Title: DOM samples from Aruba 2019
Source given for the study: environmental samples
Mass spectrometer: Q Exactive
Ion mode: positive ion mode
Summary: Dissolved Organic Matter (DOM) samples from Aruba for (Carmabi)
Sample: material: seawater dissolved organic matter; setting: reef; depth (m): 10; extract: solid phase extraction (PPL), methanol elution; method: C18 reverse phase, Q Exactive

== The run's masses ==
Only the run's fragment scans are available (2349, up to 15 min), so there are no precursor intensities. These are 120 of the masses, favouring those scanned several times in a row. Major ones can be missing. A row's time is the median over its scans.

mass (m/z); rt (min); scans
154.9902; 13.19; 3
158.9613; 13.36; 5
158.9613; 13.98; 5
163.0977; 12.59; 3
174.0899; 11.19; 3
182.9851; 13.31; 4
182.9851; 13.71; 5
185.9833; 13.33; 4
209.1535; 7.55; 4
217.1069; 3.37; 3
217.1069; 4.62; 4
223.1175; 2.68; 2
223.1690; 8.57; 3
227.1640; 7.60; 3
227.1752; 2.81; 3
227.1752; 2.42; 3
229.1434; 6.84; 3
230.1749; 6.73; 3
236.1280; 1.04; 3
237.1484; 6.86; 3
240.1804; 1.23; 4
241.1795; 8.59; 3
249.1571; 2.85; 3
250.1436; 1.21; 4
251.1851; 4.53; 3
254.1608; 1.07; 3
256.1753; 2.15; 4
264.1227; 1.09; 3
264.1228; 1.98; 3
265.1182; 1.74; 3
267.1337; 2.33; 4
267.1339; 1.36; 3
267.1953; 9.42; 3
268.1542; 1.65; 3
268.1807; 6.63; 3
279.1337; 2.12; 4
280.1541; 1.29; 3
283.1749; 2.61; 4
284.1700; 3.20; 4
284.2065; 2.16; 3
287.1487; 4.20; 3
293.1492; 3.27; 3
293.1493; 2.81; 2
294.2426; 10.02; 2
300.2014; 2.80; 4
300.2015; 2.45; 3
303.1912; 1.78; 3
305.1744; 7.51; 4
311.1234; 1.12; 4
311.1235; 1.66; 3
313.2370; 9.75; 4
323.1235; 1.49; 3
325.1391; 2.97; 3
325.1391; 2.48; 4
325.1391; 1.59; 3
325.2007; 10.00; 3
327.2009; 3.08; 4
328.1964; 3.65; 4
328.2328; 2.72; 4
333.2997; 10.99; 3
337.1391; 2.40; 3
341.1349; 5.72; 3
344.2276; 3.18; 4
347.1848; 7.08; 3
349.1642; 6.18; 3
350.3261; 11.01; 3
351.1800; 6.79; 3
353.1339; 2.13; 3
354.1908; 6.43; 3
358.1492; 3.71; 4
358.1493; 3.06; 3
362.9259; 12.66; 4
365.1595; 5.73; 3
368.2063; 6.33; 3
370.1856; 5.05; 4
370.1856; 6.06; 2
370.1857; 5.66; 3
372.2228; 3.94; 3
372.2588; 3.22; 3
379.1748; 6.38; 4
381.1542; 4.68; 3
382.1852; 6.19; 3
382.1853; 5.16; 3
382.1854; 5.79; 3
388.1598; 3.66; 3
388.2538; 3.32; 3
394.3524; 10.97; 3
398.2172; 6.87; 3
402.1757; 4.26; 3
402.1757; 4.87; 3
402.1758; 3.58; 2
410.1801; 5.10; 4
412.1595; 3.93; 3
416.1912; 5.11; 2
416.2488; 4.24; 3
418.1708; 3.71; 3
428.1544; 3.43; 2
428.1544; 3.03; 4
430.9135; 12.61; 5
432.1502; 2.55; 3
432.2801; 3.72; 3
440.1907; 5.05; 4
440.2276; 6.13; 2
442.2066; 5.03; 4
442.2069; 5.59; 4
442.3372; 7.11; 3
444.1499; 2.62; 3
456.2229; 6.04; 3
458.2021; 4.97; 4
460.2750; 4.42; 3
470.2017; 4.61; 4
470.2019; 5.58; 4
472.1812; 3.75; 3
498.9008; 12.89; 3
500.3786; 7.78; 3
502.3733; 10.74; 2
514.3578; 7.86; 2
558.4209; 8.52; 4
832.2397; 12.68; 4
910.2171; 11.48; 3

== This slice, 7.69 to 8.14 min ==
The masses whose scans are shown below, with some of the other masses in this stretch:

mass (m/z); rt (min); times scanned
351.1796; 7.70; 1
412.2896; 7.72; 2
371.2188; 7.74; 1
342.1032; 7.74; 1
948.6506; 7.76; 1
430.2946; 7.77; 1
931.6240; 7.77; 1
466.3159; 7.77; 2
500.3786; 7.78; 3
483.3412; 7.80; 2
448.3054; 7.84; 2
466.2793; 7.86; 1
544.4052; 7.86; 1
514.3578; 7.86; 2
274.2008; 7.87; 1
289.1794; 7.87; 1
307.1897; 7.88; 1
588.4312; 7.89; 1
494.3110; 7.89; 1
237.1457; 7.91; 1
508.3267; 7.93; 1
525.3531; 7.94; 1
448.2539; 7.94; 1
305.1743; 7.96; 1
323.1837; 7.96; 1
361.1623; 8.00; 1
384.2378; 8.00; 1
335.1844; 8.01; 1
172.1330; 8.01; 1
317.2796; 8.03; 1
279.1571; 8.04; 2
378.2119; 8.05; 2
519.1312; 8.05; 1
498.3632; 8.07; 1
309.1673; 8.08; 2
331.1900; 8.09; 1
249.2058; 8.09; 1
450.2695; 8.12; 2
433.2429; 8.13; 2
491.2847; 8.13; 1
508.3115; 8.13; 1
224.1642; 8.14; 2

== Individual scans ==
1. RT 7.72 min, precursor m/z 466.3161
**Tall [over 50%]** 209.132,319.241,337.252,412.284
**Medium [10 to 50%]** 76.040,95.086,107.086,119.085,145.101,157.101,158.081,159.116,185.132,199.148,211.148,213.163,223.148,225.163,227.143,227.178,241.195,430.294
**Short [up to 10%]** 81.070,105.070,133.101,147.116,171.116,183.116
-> glycocholic acid, C26H43NO6, [M+H]+, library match (level 2). SMILES CC(CCC(=O)NCC(=O)O)C1CCC2C3C(O)CC4CC(O)CCC4(C)C3CC(O)C12C.
Peaks: 76.040: C2H6NO2+; 81.070: C6H9+; 95.086: C7H11+; 105.070: C8H9+; 107.086: C8H11+; 119.085: C9H11+; 133.101: C10H13+; 145.101: C11H13+; 147.116: C11H15+; 157.101: C12H13+; 158.081: C7H12NO3+; 159.116: C12H15+; 171.116: C13H15+; 183.116: C14H15+; 185.132: C14H17+; 199.148: C15H19+; 209.132: C16H17+; 211.148: C16H19+; 213.163: C16H21+; 223.148: C17H19+; 225.163: C17H21+; 227.143: C16H19O+; 241.195: C18H25+; 412.284: C23H40O6+•

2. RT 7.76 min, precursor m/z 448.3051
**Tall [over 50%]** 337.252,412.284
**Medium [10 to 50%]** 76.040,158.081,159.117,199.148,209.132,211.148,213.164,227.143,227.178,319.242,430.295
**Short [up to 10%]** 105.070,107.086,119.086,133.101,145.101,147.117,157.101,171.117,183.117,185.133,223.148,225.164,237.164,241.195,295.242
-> Comes out with scan 1, and together they fit one molecule, C26H43NO6, as [M+H]+ there and [M+H-H2O]+ here. That would make the ion C26H42NO5+.
Peaks: 76.040: C2H6NO2+; 105.070: C8H9+; 107.086: C8H11+; 119.086: C9H11+; 133.101: C10H13+; 145.101: C11H13+; 147.117: C11H15+; 157.101: C12H13+; 158.081: C7H12NO3+; 159.117: C12H15+; 171.117: C13H15+; 183.117: C14H15+; 185.133: C14H17+; 199.148: C15H19+; 209.132: C16H17+; 211.148: C16H19+; 213.164: C16H21+; 223.148: C17H19+; 225.164: C17H21+; 227.143: C16H19O+; 237.164: C18H21+; 241.195: C18H25+; 295.242: C22H31+ loss of C4H11NO5; 319.242: C24H31+; 337.252: C24H33O+; 412.284: C26H38NO3+ loss of 2 H2O; 430.295: C26H40NO4+ loss of H2O

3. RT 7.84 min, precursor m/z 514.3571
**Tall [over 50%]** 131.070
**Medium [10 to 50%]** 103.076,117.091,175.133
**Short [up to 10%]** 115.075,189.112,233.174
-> Likely formula C24H48O10 ([M+NH4]+, ion C24H52NO10+). (p = 0.98).
Possible structures for C24H48O10 [M+NH4]+ (probability): CC(O)COC(C)COC(C)COC(C)COC(C)COC(C)COC(C)COC(C)C(=O)O (in silico) (0.13); CC(O)COC(C)COC(C)COC(C)COC(C)COC(C)COC(C)COCCC(=O)O (0.10); CC(O)COC(C)COC(C)COC(C)C(=O)OC(C)COC(C)COC(C)COC(C)CO (0.04); not listed (0.73)
Peaks: 103.076: C5H11O2+; 115.075: C6H11O2+; 117.091: C6H13O2+; 131.070: C6H11O3+; 175.133: C9H19O3+; 189.112: C9H17O4+

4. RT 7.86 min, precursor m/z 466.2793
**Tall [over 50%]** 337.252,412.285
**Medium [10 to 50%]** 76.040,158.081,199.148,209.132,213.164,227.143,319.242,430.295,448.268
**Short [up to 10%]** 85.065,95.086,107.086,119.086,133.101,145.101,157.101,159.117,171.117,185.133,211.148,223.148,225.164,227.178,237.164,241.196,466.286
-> Best ion formula, uncertain: C25H40NO7+. The call may need more than this one scan. (p = 0.62).
Peaks: 85.065: C5H9O+; 95.086: C7H11+; 107.086: C8H11+; 119.086: C9H11+; 133.101: C10H13+; 145.101: C11H13+; 157.101: C12H13+; 158.081: C7H12NO3+; 159.117: C12H15+; 171.117: C13H15+; 185.133: C14H17+; 199.148: C15H19+; 209.132: C16H17+; 211.148: C16H19+; 213.164: C16H21+; 223.148: C17H19+; 225.164: C17H21+; 227.143: C16H19O+; 237.164: C18H21+; 241.196: C18H25+; 319.242: C24H31+; 337.252: C24H33O+; 466.286: C25H40NO7+ (precursor)

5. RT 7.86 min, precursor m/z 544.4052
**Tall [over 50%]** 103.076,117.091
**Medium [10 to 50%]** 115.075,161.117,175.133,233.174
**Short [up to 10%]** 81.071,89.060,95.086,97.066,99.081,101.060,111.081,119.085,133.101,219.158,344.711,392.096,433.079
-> Likely formula C26H54O10 ([M+NH4]+, ion C26H58NO10+). (p = 0.97).
Possible structures for C26H54O10 [M+NH4]+ (probability): CC(O)COC(C)COC(C)COC(C)COC(C)COC(C)COC(C)COC(C)COCCO (in silico) (0.15); CCOCC(O)COC(C)COC(C)COC(C)COC(C)COC(C)COC(C)COC(C)CO (0.05); CC(CO)OCC(C)OCC(C)OCC(C)OCC(C)OCC(C)OCC(C)OCC(C)OCCO (in silico) (0.05); not listed (0.75)
Peaks: 81.071: C6H9+; 89.060: C4H9O2+; 95.086: C7H11+; 97.066: C6H9O+; 99.081: C6H11O+; 101.060: C5H9O2+; 103.076: C5H11O2+; 111.081: C7H11O+; 115.075: C6H11O2+; 117.091: C6H13O2+; 119.085: C9H11+; 133.101: C10H13+; 161.117: C8H17O3+; 175.133: C9H19O3+; 233.174: C12H25O4+

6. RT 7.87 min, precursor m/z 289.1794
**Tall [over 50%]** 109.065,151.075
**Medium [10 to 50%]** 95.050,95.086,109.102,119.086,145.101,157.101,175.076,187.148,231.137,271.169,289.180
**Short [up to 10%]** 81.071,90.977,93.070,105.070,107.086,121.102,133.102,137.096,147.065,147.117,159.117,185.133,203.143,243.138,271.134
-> Ion formula C18H25O3+; adduct and structure open. (p = 1.00).
Peaks: 81.071: C6H9+; 93.070: C7H9+ loss of C11H16O3; 95.050: C6H7O+ loss of C12H18O2; 95.086: C7H11+ loss of C11H14O3; 105.070: C8H9+ loss of C10H16O3; 107.086: C8H11+ loss of C10H14O3; 109.065: C7H9O+ loss of C11H16O2; 109.102: C8H13+ loss of C10H12O3; 119.086: C9H11+ loss of C9H14O3; 121.102: C9H13+ loss of C9H12O3; 133.102: C10H13+ loss of C8H12O3; 137.096: C9H13O+ loss of C9H12O2; 145.101: C11H13+ loss of C7H12O3; 147.117: C11H15+ loss of C7H10O3; 151.075: C9H11O2+ loss of C9H14O; 157.101: C12H13+ loss of C6H12O3; 159.117: C12H15+ loss of C6H10O3; 175.076: C11H11O2+ loss of C7H14O; 185.133: C14H17+ loss of C4H8O3; 187.148: C14H19+ loss of C4H6O3; 203.143: C14H19O+ loss of C4H6O2; 231.137: C15H19O2+ loss of C3H6O; 243.138: C16H19O2+ loss of C2H6O; 271.169: C18H23O2+ loss of H2O; 289.180: C18H25O3+ (precursor)

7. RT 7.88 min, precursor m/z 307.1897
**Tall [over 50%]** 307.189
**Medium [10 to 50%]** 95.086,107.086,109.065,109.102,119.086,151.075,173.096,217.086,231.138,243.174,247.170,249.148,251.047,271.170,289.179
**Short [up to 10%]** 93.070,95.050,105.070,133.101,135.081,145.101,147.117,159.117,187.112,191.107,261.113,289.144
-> Ion formula C18H27O4+; adduct and structure open. (p = 1.00).
Peaks: 93.070: C7H9+; 95.050: C6H7O+; 95.086: C7H11+; 105.070: C8H9+; 107.086: C8H11+; 109.065: C7H9O+ loss of C11H18O3; 109.102: C8H13+ loss of C10H14O4; 119.086: C9H11+ loss of C9H16O4; 133.101: C10H13+ loss of C8H14O4; 135.081: C9H11O+ loss of C9H16O3; 145.101: C11H13+ loss of C7H14O4; 147.117: C11H15+ loss of C7H12O4; 151.075: C9H11O2+ loss of C9H16O2; 159.117: C12H15+ loss of C6H12O4; 173.096: C12H13O+ loss of C6H14O3; 187.112: C13H15O+ loss of C5H12O3; 191.107: C12H15O2+ loss of C6H12O2; 231.138: C15H19O2+ loss of C3H8O2; 243.174: C17H23O+ loss of CH2O2 + H2O; 247.170: C16H23O2+ loss of C2H4O2; 249.148: C15H21O3+ loss of C3H6O; 271.170: C18H23O2+ loss of 2 H2O; 307.189: C18H27O4+ (precursor)

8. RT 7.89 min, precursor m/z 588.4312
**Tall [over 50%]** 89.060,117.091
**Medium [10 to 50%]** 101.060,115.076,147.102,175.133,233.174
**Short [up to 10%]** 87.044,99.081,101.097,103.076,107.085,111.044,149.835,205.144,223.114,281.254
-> Fragments with one fitting formula: 147.102 C7H15O3+, 117.091 C6H13O2+, 115.076 C6H11O2+, 111.044 C6H7O2+, 107.085 C8H11+, 101.060 C5H9O2+, 99.081 C6H11O+, 89.060 C4H9O2+, 87.044 C4H7O2+. No confident formula. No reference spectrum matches.

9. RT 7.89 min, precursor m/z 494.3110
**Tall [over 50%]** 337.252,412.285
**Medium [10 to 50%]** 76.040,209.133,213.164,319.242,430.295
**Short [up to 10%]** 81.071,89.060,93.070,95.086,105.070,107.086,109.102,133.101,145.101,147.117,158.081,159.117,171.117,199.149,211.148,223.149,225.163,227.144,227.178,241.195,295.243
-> Likely formula C27H43NO7 ([M+H]+, ion C27H44NO7+). (p = 0.87). Likely class: Steroids and steroid derivatives.
Possible structures for C27H43NO7 [M+H]+ (probability): CC(CCC(=O)NCC(=O)O)C1CCC2C3C(O)CC4CC(OC=O)CCC4(C)C3CC(O)C12C (in silico) (0.07); CC(CCC(=O)NCC(=O)O)C1CCC2C3C(OC=O)CC4CC(O)CCC4(C)C3CC(O)C12C (in silico) (0.03); not listed (0.90)
Peaks: 76.040: C2H6NO2+; 81.071: C6H9+; 93.070: C7H9+; 95.086: C7H11+; 105.070: C8H9+; 107.086: C8H11+; 109.102: C8H13+; 133.101: C10H13+; 145.101: C11H13+; 147.117: C11H15+; 158.081: C7H12NO3+; 159.117: C12H15+; 171.117: C13H15+; 199.149: C15H19+; 209.133: C16H17+; 211.148: C16H19+; 213.164: C16H21+; 223.149: C17H19+; 225.163: C17H21+; 227.144: C16H19O+; 241.195: C18H25+; 295.243: C22H31+ loss of C5H13NO7; 319.242: C24H31+; 337.252: C24H33O+; 412.285: C26H38NO3+; 430.295: C26H40NO4+ loss of CH2O2 + H2O

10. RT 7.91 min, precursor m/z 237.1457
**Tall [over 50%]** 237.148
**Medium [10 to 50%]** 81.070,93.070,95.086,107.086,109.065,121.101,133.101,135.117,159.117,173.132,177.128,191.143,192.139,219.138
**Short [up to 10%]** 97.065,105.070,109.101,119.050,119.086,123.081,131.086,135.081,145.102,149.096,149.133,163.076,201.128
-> Best ion formula, uncertain: C12H22NaO3+. The call may need more than this one scan. (p = 0.77).
Peaks: 81.070: C6H9+ loss of C6H13NaO3; 93.070: C7H9+; 95.086: C7H11+ loss of C5H11NaO3; 97.065: C6H9O+ loss of C6H13NaO2; 105.070: C8H9+; 107.086: C8H11+; 109.065: C7H9O+; 109.101: C8H13+ loss of C4H9NaO3; 119.086: C9H11+; 121.101: C9H13+; 123.081: C8H11O+; 131.086: C10H11+; 133.101: C10H13+; 135.081: C9H11O+; 135.117: C10H15+; 145.102: C11H13+; 149.096: C10H13O+; 149.133: C11H17+; 159.117: C12H15+; 177.128: C12H17O+; 237.148: C12H22NaO3+ (precursor)

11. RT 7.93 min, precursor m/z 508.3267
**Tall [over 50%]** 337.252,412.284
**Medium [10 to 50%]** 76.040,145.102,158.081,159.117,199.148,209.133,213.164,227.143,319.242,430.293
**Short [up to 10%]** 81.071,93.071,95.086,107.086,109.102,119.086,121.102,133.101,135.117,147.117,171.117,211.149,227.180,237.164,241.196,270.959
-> Likely formula C28H45NO7 ([M+H]+, ion C28H46NO7+). (p = 0.97).
Peaks: 76.040: C2H6NO2+; 81.071: C6H9+; 93.071: C7H9+; 95.086: C7H11+; 107.086: C8H11+; 109.102: C8H13+; 119.086: C9H11+; 121.102: C9H13+; 133.101: C10H13+; 135.117: C10H15+; 145.102: C11H13+; 147.117: C11H15+; 158.081: C7H12NO3+; 159.117: C12H15+; 171.117: C13H15+; 199.148: C15H19+; 209.133: C16H17+; 211.149: C16H19+; 213.164: C16H21+; 227.143: C16H19O+; 227.180: C17H23+; 237.164: C18H21+; 241.196: C18H25+; 412.284: C26H38NO3+

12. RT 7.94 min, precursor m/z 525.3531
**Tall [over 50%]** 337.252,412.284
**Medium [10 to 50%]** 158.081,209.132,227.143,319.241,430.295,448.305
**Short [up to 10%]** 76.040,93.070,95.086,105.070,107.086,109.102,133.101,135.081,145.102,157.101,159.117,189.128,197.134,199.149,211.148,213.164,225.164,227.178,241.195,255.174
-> Comes out with scan 11, and the two masses fit one molecule, C28H45NO7, as [M+H]+ there and [M+NH4]+ here. The ion is then C28H49N2O7+.
Peaks: 76.040: C2H6NO2+; 93.070: C7H9+; 95.086: C7H11+; 105.070: C8H9+; 107.086: C8H11+; 109.102: C8H13+; 133.101: C10H13+; 135.081: C9H11O+; 145.102: C11H13+; 157.101: C12H13+; 158.081: C7H12NO3+; 159.117: C12H15+; 189.128: C13H17O+; 199.149: C15H19+; 209.132: C16H17+; 211.148: C16H19+; 213.164: C16H21+; 225.164: C17H21+; 227.143: C16H19O+; 241.195: C18H25+; 255.174: C18H23O+; 412.284: C26H38NO3+; 430.295: C26H40NO4+

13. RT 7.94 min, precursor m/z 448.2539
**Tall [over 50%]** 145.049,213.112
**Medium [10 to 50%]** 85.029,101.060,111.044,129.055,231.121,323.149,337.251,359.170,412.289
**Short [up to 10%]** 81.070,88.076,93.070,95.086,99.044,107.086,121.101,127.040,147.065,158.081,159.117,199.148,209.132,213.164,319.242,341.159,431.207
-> Best ion formula, uncertain: C21H38NO9+. This ion alone may not settle the call. (p = 0.65).
Peaks: 81.070: C6H9+; 85.029: C4H5O2+; 88.076: C4H10NO+; 93.070: C7H9+; 95.086: C7H11+; 99.044: C5H7O2+; 101.060: C5H9O2+; 107.086: C8H11+; 111.044: C6H7O2+; 121.101: C9H13+; 127.040: C6H7O3+; 129.055: C6H9O3+; 145.049: C6H9O4+; 147.065: C6H11O4+; 158.081: C7H12NO3+; 159.117: C12H15+; 199.148: C15H19+; 209.132: C16H17+; 213.112: C11H17O4+; 213.164: C16H21+; 359.170: C17H27O8+ loss of C4H11NO

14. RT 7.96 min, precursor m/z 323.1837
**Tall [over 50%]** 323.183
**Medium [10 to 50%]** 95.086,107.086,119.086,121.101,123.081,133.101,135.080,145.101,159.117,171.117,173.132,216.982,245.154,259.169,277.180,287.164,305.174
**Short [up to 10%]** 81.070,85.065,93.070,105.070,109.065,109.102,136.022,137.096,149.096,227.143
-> Losses from the precursor: H2O to 305.174, 2 H2O to 287.164, CH2O2 to 277.180, CH2O2 + H2O to 259.169. Fragments with one fitting formula: 173.132 C13H17+, 171.117 C13H15+, 159.117 C12H15+, 149.096 C10H13O+, 137.096 C9H13O+, 135.080 C9H11O+, 133.101 C10H13+, 123.081 C8H11O+, 119.086 C9H11+, 109.102 C8H13+, 109.065 C7H9O+, 107.086 C8H11+, 105.070 C8H9+, 95.086 C7H11+, 93.070 C7H9+, 85.065 C5H9O+, 81.070 C6H9+. No confident formula. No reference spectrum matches.

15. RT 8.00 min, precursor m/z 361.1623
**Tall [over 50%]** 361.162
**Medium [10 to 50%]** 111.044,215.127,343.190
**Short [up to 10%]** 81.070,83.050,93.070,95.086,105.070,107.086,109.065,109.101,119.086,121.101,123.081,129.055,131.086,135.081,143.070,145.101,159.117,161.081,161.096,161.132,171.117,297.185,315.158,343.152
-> Likely formula C18H26O6 ([M+Na]+, ion C18H26NaO6+). (p = 0.77).
Peaks: 81.070: C6H9+; 83.050: C5H7O+; 93.070: C7H9+; 95.086: C7H11+; 105.070: C8H9+; 107.086: C8H11+; 109.065: C7H9O+; 109.101: C8H13+; 111.044: C6H7O2+; 119.086: C9H11+; 121.101: C9H13+; 123.081: C8H11O+; 129.055: C6H9O3+; 131.086: C10H11+; 135.081: C9H11O+; 143.070: C7H11O3+; 145.101: C11H13+; 159.117: C12H15+; 161.081: C7H13O4+; 161.096: C11H13O+; 161.132: C12H17+; 171.117: C13H15+ loss of C5H11NaO6; 343.152: C18H24NaO5+ loss of H2O; 361.162: C18H26NaO6+ (precursor)

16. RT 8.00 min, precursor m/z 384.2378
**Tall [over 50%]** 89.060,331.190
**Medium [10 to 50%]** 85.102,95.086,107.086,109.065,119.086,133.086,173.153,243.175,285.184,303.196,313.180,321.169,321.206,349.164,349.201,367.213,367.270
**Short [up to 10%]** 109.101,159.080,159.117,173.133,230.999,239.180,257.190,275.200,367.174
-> Likely formula C20H30O6 ([M+NH4]+, ion C20H34NO6+). (p = 0.98).
Peaks: 85.102: C6H13+; 89.060: C4H9O2+; 95.086: C7H11+; 107.086: C8H11+; 109.065: C7H9O+; 109.101: C8H13+; 119.086: C9H11+; 133.086: C6H13O3+; 159.080: C11H11O+; 159.117: C12H15+; 173.133: C13H17+; 173.153: C10H21O2+; 239.180: C18H23+; 243.175: C17H23O+; 257.190: C18H25O+; 275.200: C18H27O2+ loss of C2H7NO4; 303.196: C19H27O3+; 313.180: C20H25O3+; 321.206: C19H29O4+ loss of CH5NO2; 331.190: C20H27O4+ loss of 2 H2O + NH3; 349.201: C20H29O5+ loss of H2O + NH3; 367.213: C20H31O6+ loss of NH3

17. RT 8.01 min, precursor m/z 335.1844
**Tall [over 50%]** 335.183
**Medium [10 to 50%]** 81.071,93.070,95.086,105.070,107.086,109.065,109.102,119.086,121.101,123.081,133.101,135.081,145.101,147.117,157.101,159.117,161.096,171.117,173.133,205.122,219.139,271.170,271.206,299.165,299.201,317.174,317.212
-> Losses from the precursor: H2O to 317.174, 2 H2O to 299.165, CH2O2 + H2O to 271.170, C6H10O5 to 173.133. Fragments with one fitting formula: 173.133 C13H17+, 171.117 C13H15+, 161.096 C11H13O+, 159.117 C12H15+, 157.101 C12H13+, 147.117 C11H15+, 145.101 C11H13+, 135.081 C9H11O+, 133.101 C10H13+, 123.081 C8H11O+, 121.101 C9H13+, 119.086 C9H11+, 109.102 C8H13+, 109.065 C7H9O+, 107.086 C8H11+, 105.070 C8H9+, 93.070 C7H9+. No confident formula. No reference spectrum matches.

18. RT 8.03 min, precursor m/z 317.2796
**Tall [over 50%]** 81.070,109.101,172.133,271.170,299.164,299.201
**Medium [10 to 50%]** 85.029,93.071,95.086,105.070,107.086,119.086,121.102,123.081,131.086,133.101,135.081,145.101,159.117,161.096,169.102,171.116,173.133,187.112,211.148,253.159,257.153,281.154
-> Fragments with one fitting formula: 172.133 C9H18NO2+, 109.101 C8H13+, 107.086 C8H11+, 105.070 C8H9+, 95.086 C7H11+, 81.070 C6H9+. No confident formula. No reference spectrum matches.

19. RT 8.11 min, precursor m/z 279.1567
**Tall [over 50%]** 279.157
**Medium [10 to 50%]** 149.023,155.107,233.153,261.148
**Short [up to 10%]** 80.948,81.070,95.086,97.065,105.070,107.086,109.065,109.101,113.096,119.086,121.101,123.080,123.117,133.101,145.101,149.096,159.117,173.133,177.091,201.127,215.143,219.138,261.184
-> Ion formula C14H24NaO4+; adduct and structure open. This ion alone may not settle the call. (p = 0.96).
Peaks: 81.070: C6H9+ loss of C8H15NaO4; 95.086: C7H11+ loss of C7H13NaO4; 97.065: C6H9O+ loss of C8H15NaO3; 105.070: C8H9+; 107.086: C8H11+ loss of C6H13NaO4; 109.065: C7H9O+ loss of C7H15NaO3; 109.101: C8H13+ loss of C6H11NaO4; 113.096: C7H13O+ loss of C7H11NaO3; 119.086: C9H11+; 121.101: C9H13+ loss of C5H11NaO4; 123.080: C8H11O+ loss of C6H13NaO3; 123.117: C9H15+ loss of C5H9NaO4; 133.101: C10H13+; 145.101: C11H13+; 149.096: C10H13O+; 155.107: C9H15O2+ loss of C5H9NaO2; 159.117: C12H15+; 173.133: C13H17+; 177.091: C11H13O2+; 201.127: C14H17O+; 219.138: C14H19O2+; 279.157: C14H24NaO4+ (precursor)

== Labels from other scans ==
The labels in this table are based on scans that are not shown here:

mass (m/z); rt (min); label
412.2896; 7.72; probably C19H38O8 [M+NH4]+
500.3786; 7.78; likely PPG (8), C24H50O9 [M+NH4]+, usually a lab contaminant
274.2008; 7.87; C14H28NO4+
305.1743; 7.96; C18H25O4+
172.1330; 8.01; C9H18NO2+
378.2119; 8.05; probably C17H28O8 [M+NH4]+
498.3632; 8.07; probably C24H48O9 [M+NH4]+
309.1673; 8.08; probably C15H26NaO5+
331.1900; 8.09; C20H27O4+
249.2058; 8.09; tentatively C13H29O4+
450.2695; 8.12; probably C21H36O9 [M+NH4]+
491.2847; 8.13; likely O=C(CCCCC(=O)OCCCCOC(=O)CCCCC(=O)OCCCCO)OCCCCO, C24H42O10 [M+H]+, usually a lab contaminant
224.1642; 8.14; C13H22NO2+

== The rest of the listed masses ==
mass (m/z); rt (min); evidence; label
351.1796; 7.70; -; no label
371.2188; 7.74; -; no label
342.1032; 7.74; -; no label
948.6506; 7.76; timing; probably [2M+NH4]+ of the molecule that gives 466.3159 (putatively glycocholic acid)
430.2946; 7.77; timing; probably [M+H-2H2O]+ of the molecule that gives 466.3159 (putatively glycocholic acid)
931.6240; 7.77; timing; probably [2M+H]+ of the molecule that gives 466.3159 (putatively glycocholic acid)
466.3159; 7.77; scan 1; putatively glycocholic acid, C26H43NO6 [M+H]+
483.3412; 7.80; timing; probably [M+NH4]+ of the molecule that gives 466.3159 (putatively glycocholic acid)
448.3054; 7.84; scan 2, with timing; probably [M+H-H2O]+ of the molecule that gives 466.3159 (putatively glycocholic acid)
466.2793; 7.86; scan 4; tentatively C25H40NO7+
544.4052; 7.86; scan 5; probably C26H54O10 [M+NH4]+
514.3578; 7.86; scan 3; probably C24H48O10 [M+NH4]+
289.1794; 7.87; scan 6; C18H25O3+
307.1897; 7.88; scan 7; C18H27O4+
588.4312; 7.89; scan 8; no label
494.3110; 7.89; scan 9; probably C27H43NO7 [M+H]+
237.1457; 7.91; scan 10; tentatively C12H22NaO3+
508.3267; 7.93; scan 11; probably C28H45NO7 [M+H]+
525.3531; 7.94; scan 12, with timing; probably [M+NH4]+ of the molecule that gives 508.3267 (C28H45NO7)
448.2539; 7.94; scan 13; tentatively C21H38NO9+
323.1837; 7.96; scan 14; no label
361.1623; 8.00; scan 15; probably C18H26O6 [M+Na]+
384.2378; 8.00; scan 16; probably C20H30O6 [M+NH4]+
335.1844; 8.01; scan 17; no label
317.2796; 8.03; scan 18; no label
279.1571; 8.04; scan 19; probably C14H24NaO4+
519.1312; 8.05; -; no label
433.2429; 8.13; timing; probably [M+H]+ of the molecule that gives 450.2695 (C21H36O9)
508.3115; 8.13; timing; probably [M+NH4]+ of the molecule that gives 491.2847 (C24H42O10), usually a lab contaminant

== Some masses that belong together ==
- At 7.77 min, 6 masses probably come from one molecule, putatively glycocholic acid (C26H43NO6): 466.3159 [M+H]+, 483.3412 [M+NH4]+, 448.3054 [M+H-H2O]+, 430.2946 [M+H-2H2O]+, 931.6240 [2M+H]+ and 948.6506 [2M+NH4]+.
- At 7.93 min, 2 masses probably come from one molecule, C28H45NO7: 508.3267 [M+H]+ and 525.3531 [M+NH4]+.
- At 8.12 min, 2 masses probably come from one molecule, C21H36O9: 450.2695 [M+NH4]+ and 433.2429 [M+H]+.
- At 8.13 min, 2 masses probably come from one molecule, likely O=C(CCCCC(=O)OCCCCOC(=O)CCCCC(=O)OCCCCO)OCCCCO (C24H42O10), usually a lab contaminant: 491.2847 [M+H]+ and 508.3115 [M+NH4]+.